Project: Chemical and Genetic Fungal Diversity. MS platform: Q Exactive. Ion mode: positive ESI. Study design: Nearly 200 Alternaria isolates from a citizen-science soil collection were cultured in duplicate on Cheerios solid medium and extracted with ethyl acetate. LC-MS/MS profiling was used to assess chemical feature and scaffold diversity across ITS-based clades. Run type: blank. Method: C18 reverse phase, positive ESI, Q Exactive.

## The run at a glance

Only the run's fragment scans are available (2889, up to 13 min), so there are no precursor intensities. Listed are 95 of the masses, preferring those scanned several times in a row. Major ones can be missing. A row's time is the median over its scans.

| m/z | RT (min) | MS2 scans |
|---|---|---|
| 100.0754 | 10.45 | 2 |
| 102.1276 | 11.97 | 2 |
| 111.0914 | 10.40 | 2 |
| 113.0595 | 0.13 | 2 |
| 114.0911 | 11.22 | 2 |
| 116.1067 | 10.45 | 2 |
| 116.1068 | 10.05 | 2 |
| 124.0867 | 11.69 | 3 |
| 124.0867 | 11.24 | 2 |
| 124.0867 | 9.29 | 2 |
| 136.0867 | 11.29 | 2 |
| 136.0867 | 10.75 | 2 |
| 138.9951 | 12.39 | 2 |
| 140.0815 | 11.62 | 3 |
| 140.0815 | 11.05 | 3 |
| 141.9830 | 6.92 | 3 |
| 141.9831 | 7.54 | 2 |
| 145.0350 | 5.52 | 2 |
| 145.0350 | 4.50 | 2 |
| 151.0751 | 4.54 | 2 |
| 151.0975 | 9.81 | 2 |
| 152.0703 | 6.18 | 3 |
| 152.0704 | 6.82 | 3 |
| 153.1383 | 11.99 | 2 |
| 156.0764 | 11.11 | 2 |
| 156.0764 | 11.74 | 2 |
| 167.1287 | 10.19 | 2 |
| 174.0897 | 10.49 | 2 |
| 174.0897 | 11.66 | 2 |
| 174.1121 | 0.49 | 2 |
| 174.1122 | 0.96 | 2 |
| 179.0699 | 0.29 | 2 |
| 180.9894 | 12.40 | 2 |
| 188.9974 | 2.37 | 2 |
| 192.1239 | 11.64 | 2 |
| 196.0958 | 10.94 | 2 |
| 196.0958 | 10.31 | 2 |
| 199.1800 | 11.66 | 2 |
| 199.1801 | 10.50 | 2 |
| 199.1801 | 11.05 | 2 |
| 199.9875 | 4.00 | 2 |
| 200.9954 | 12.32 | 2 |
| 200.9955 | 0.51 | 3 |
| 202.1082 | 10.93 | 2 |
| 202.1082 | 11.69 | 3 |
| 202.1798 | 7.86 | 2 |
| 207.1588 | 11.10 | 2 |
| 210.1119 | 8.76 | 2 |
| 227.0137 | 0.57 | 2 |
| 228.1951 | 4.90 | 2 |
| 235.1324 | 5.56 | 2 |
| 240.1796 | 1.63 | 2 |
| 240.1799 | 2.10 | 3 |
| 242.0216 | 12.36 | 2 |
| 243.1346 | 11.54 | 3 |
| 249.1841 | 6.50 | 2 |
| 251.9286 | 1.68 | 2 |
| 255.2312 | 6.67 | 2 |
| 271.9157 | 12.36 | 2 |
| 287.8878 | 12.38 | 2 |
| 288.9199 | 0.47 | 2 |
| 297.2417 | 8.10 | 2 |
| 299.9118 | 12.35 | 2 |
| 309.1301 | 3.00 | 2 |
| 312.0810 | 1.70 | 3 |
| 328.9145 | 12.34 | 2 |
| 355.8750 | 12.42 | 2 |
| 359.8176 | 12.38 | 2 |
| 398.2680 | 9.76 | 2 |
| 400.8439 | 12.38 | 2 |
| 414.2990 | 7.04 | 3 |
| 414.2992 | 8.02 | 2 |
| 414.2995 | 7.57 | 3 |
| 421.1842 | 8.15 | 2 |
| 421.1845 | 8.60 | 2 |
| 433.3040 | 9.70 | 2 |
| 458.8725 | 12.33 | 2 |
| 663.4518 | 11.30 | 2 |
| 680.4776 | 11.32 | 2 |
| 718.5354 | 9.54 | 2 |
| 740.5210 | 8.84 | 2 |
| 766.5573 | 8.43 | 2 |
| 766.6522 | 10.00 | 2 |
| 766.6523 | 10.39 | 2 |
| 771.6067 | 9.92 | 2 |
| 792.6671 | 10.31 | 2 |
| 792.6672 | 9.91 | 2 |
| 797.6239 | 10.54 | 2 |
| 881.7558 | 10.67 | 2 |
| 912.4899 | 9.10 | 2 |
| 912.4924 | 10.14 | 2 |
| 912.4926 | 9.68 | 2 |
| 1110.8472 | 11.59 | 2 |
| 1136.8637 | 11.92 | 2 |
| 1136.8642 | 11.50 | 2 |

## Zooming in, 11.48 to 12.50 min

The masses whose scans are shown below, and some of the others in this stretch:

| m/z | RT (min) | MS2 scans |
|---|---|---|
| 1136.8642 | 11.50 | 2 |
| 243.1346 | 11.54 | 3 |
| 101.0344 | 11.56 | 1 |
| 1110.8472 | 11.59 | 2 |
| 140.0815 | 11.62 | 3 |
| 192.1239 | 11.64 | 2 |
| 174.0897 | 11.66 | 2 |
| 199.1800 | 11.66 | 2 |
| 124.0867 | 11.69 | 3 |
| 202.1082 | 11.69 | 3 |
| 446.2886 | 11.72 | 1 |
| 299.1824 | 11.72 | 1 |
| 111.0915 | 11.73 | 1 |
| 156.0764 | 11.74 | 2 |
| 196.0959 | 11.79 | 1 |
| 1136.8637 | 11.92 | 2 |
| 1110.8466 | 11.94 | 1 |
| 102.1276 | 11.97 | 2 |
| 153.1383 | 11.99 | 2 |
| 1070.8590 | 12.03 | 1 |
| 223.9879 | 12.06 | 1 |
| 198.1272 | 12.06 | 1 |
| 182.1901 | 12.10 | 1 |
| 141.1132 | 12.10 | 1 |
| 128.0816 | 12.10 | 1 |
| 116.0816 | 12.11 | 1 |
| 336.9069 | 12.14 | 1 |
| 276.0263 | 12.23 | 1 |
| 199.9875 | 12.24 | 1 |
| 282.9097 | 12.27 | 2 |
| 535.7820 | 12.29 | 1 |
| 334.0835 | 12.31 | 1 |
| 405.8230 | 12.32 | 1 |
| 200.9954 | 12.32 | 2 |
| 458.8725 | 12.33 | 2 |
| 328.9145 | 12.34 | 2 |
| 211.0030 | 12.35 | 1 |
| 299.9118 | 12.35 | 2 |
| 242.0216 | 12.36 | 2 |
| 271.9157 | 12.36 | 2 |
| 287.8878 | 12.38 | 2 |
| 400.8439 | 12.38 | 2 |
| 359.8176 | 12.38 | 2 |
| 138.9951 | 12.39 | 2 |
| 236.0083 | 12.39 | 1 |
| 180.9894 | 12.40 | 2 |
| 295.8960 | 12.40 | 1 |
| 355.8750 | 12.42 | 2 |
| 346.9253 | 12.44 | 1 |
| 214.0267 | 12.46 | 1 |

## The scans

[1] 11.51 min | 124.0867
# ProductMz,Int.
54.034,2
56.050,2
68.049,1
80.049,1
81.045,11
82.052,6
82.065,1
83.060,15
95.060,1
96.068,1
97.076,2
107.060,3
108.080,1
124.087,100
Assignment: Ion formula C6H10N3+; adduct and structure open.
Peak formulas, by exact mass: m/z 124.087 precursor; m/z 107.060 C6H7N2+; m/z 97.076 C5H9N2+; m/z 95.060 C5H7N2+; m/z 83.060 C4H7N2+; m/z 82.065 C5H8N+; m/z 81.045 C4H5N2+; m/z 80.049 C5H6N+; m/z 68.049 C4H6N+; m/z 56.050 C3H6N+; m/z 54.034 C3H4N+

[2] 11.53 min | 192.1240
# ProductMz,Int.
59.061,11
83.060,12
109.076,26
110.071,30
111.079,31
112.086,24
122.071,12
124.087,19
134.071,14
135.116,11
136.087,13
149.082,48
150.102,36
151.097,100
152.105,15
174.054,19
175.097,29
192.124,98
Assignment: Best ion formula, uncertain: C9H14N5+.
Peak formulas, by exact mass: m/z 192.124 precursor; m/z 175.097 C9H11N4+; m/z 152.105 C7H12N4+•; m/z 151.097 C7H11N4+; m/z 150.102 C8H12N3+; m/z 149.082 C7H9N4+; m/z 136.087 C7H10N3+; m/z 134.071 C7H8N3+; m/z 124.087 C6H10N3+; m/z 122.071 C6H8N3+; m/z 112.086 C5H10N3+; m/z 110.071 C5H8N3+; m/z 109.076 C6H9N2+; m/z 83.060 C4H7N2+; m/z 59.061 C2H7N2+

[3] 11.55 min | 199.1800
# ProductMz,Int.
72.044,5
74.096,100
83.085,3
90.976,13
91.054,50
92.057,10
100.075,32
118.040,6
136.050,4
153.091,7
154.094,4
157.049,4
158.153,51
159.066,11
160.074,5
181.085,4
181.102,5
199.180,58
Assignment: Ion formula C11H23N2O+; adduct and structure open.
Peak formulas, by exact mass: m/z 199.180 precursor; m/z 158.153 C9H20NO+; m/z 100.075 C5H10NO+; m/z 91.054 C7H7+; m/z 74.096 C4H12N+; m/z 72.044 C3H6NO+

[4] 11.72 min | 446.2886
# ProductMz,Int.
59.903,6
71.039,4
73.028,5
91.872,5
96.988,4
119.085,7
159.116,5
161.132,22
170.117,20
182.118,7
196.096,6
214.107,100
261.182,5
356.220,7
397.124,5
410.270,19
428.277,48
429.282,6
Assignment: Likely formula C26H39NO5 ([M+H]+, ion C26H40NO5+).
Peak formulas, by exact mass: m/z 356.220 C22H30NO3+; m/z 214.107 C10H16NO4+; m/z 196.096 C10H14NO3+; m/z 182.118 C10H16NO2+; m/z 170.117 C9H16NO2+; m/z 161.132 C12H17+; m/z 159.116 C12H15+; m/z 119.085 C9H11+; m/z 73.028 C3H5O2+

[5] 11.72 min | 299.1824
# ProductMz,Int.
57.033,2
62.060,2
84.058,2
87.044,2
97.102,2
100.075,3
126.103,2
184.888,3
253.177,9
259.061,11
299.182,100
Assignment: Best ion formula, uncertain: C14H28NaO5+. This ion alone may not settle the call.

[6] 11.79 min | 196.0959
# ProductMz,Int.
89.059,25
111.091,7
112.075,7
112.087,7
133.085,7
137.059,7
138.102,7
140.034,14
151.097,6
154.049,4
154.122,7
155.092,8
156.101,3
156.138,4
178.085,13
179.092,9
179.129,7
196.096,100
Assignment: Best ion formula, uncertain: C10H14NO3+.
Peak formulas, by exact mass: m/z 196.096 precursor; m/z 178.085 C10H12NO2+; m/z 154.049 C7H8NO3+; m/z 140.034 C6H6NO3+; m/z 137.059 C8H9O2+; m/z 112.075 C6H10NO+; m/z 89.059 C4H9O2+

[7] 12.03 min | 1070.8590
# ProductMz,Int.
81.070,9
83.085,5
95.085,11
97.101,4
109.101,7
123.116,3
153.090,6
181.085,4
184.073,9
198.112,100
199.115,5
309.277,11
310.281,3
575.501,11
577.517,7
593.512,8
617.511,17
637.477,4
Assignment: By mass alone: 109.101 C8H13+, 95.085 C7H11+, 83.085 C6H11+, 81.070 C6H9+.

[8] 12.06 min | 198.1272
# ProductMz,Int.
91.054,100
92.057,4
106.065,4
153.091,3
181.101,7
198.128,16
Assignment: Ion formula C14H16N+; adduct and structure open.
Peak formulas, by exact mass: m/z 198.128 precursor; m/z 181.101 C14H13+; m/z 106.065 C7H8N+; m/z 91.054 C7H7+

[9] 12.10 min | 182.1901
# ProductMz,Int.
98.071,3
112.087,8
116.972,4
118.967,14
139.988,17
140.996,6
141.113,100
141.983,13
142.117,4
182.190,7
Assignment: Best ion formula, uncertain: C12H24N+. Much of the strong signal is not assigned to this ion.

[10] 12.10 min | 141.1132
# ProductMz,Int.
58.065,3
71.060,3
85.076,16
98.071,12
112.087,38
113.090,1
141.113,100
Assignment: Neutral formula C6H12N4 ([M+H]+); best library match Methenamine, SMILES N12CN3CN(CN(C3)C1)C2. Regioisomers cannot be ruled out by MS2.
Peak formulas, by exact mass: m/z 141.113 precursor; m/z 112.087 C5H10N3+; m/z 98.071 C4H8N3+; m/z 85.076 C4H9N2+; m/z 71.060 C3H7N2+; m/z 58.065 C3H8N+

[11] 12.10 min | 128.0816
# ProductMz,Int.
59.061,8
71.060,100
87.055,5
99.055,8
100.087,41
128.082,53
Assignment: Likely formula C5H9N3O ([M+H]+, ion C5H10N3O+).
Peak formulas, by exact mass: m/z 128.082 precursor; m/z 100.087 C4H10N3+; m/z 99.055 C4H7N2O+; m/z 87.055 C3H7N2O+; m/z 71.060 C3H7N2+; m/z 59.061 C2H7N2+

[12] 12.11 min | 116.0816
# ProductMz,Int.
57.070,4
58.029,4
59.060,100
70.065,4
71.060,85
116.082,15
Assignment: Likely formula C4H9N3O ([M+H]+, ion C4H10N3O+).
Possible structures for C4H9N3O [M+H]+ (probability): 13% 5-amino-1,3-diazinan-4-one, NC1CNCNC1=O; 87% other
Peak formulas, by exact mass: m/z 116.082 precursor; m/z 71.060 C3H7N2+; m/z 59.060 C2H7N2+; m/z 58.029 C2H4NO+

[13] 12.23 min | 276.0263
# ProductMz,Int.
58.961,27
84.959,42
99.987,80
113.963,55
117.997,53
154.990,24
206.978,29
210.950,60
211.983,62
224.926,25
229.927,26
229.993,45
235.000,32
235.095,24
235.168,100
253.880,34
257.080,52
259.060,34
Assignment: Unassigned.

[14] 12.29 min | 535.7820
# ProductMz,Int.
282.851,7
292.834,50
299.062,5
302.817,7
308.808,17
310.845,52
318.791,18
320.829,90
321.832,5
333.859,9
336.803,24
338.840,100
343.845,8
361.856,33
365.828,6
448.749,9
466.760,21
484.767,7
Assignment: Reads as inorganic or metal-containing ion.

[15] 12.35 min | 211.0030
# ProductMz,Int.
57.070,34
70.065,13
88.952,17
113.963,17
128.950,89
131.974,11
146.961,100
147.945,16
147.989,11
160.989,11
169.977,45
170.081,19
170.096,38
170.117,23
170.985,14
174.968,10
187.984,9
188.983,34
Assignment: Likely iron adduct ion: FeC6H9N3O2+. A better scan would help confirm this.

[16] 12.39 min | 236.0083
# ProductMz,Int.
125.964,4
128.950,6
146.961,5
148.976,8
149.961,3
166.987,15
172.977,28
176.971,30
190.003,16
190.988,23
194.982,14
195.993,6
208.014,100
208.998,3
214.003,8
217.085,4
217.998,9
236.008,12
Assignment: Mass differences fit CO to 208.014, CH3NO to 190.988, CH2O2 to 190.003. Candidate ion formulas, none certain: C3H12NO7P2+ 0.29.

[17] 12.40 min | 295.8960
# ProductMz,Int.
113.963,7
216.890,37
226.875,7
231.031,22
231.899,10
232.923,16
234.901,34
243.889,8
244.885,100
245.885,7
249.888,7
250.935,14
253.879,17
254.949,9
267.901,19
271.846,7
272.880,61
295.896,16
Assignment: Reads as inorganic or metal-containing ion.

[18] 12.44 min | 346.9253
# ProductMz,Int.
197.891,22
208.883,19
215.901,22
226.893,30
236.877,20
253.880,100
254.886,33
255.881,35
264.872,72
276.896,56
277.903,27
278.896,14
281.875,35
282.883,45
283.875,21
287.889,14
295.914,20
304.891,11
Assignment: Reads as inorganic or metal-containing ion.

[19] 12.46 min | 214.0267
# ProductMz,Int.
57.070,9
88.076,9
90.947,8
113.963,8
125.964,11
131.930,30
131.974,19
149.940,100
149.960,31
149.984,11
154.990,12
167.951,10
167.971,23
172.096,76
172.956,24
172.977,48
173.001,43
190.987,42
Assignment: Reads as inorganic or metal-containing ion.

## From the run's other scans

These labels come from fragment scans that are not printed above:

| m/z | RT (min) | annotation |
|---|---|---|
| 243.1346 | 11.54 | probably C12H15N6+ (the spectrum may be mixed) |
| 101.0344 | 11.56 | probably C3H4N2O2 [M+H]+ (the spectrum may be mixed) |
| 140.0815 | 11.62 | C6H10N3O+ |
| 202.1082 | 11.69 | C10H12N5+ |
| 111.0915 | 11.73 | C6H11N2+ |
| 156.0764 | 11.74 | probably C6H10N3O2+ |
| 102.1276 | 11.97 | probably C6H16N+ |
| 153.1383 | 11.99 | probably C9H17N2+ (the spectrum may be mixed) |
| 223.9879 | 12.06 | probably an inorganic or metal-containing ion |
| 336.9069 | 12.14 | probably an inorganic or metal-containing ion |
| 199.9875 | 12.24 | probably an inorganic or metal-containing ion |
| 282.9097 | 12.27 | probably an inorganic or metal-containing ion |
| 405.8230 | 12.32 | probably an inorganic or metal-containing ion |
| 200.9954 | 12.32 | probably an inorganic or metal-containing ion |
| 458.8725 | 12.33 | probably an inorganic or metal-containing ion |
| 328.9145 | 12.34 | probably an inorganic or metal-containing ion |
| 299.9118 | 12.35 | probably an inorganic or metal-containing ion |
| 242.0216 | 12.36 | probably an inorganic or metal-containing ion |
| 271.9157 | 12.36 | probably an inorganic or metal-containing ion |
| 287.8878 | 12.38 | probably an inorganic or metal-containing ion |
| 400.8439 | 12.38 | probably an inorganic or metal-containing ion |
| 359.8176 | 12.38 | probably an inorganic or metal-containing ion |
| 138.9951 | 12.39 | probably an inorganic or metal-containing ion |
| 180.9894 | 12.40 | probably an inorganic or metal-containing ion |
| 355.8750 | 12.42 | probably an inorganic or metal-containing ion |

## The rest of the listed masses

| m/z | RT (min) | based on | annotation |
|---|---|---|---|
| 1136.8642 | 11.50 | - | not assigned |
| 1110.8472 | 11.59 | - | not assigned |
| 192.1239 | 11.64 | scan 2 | tentatively C9H14N5+ |
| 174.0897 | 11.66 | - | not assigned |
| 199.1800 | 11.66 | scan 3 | C11H23N2O+ |
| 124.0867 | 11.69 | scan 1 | C6H10N3+ |
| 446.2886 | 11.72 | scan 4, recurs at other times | probably C26H39NO5 [M+H]+ (perhaps background, or a peak's tail) |
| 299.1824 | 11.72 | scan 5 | tentatively C14H28NaO5+ |
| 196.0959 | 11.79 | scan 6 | tentatively C10H14NO3+ |
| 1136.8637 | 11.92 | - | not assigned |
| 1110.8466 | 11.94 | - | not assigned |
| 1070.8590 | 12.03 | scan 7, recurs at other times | not assigned (perhaps background, or a peak's tail) |
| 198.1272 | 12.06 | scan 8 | C14H16N+ |
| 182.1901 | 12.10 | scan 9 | tentatively C12H24N+ (the spectrum may be mixed) |
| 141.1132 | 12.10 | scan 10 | putatively Methenamine, C6H12N4 [M+H]+, usually a lab contaminant |
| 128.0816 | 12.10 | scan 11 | probably C5H9N3O [M+H]+ |
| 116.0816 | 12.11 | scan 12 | probably C4H9N3O [M+H]+ |
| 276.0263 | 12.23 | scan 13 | not assigned |
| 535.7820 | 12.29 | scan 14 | probably an inorganic or metal-containing ion |
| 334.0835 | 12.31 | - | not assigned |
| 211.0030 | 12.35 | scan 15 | probably an iron adduct ion |
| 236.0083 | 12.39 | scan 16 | not assigned |
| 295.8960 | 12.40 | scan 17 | probably an inorganic or metal-containing ion |
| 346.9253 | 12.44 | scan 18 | probably an inorganic or metal-containing ion |
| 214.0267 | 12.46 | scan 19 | probably an inorganic or metal-containing ion |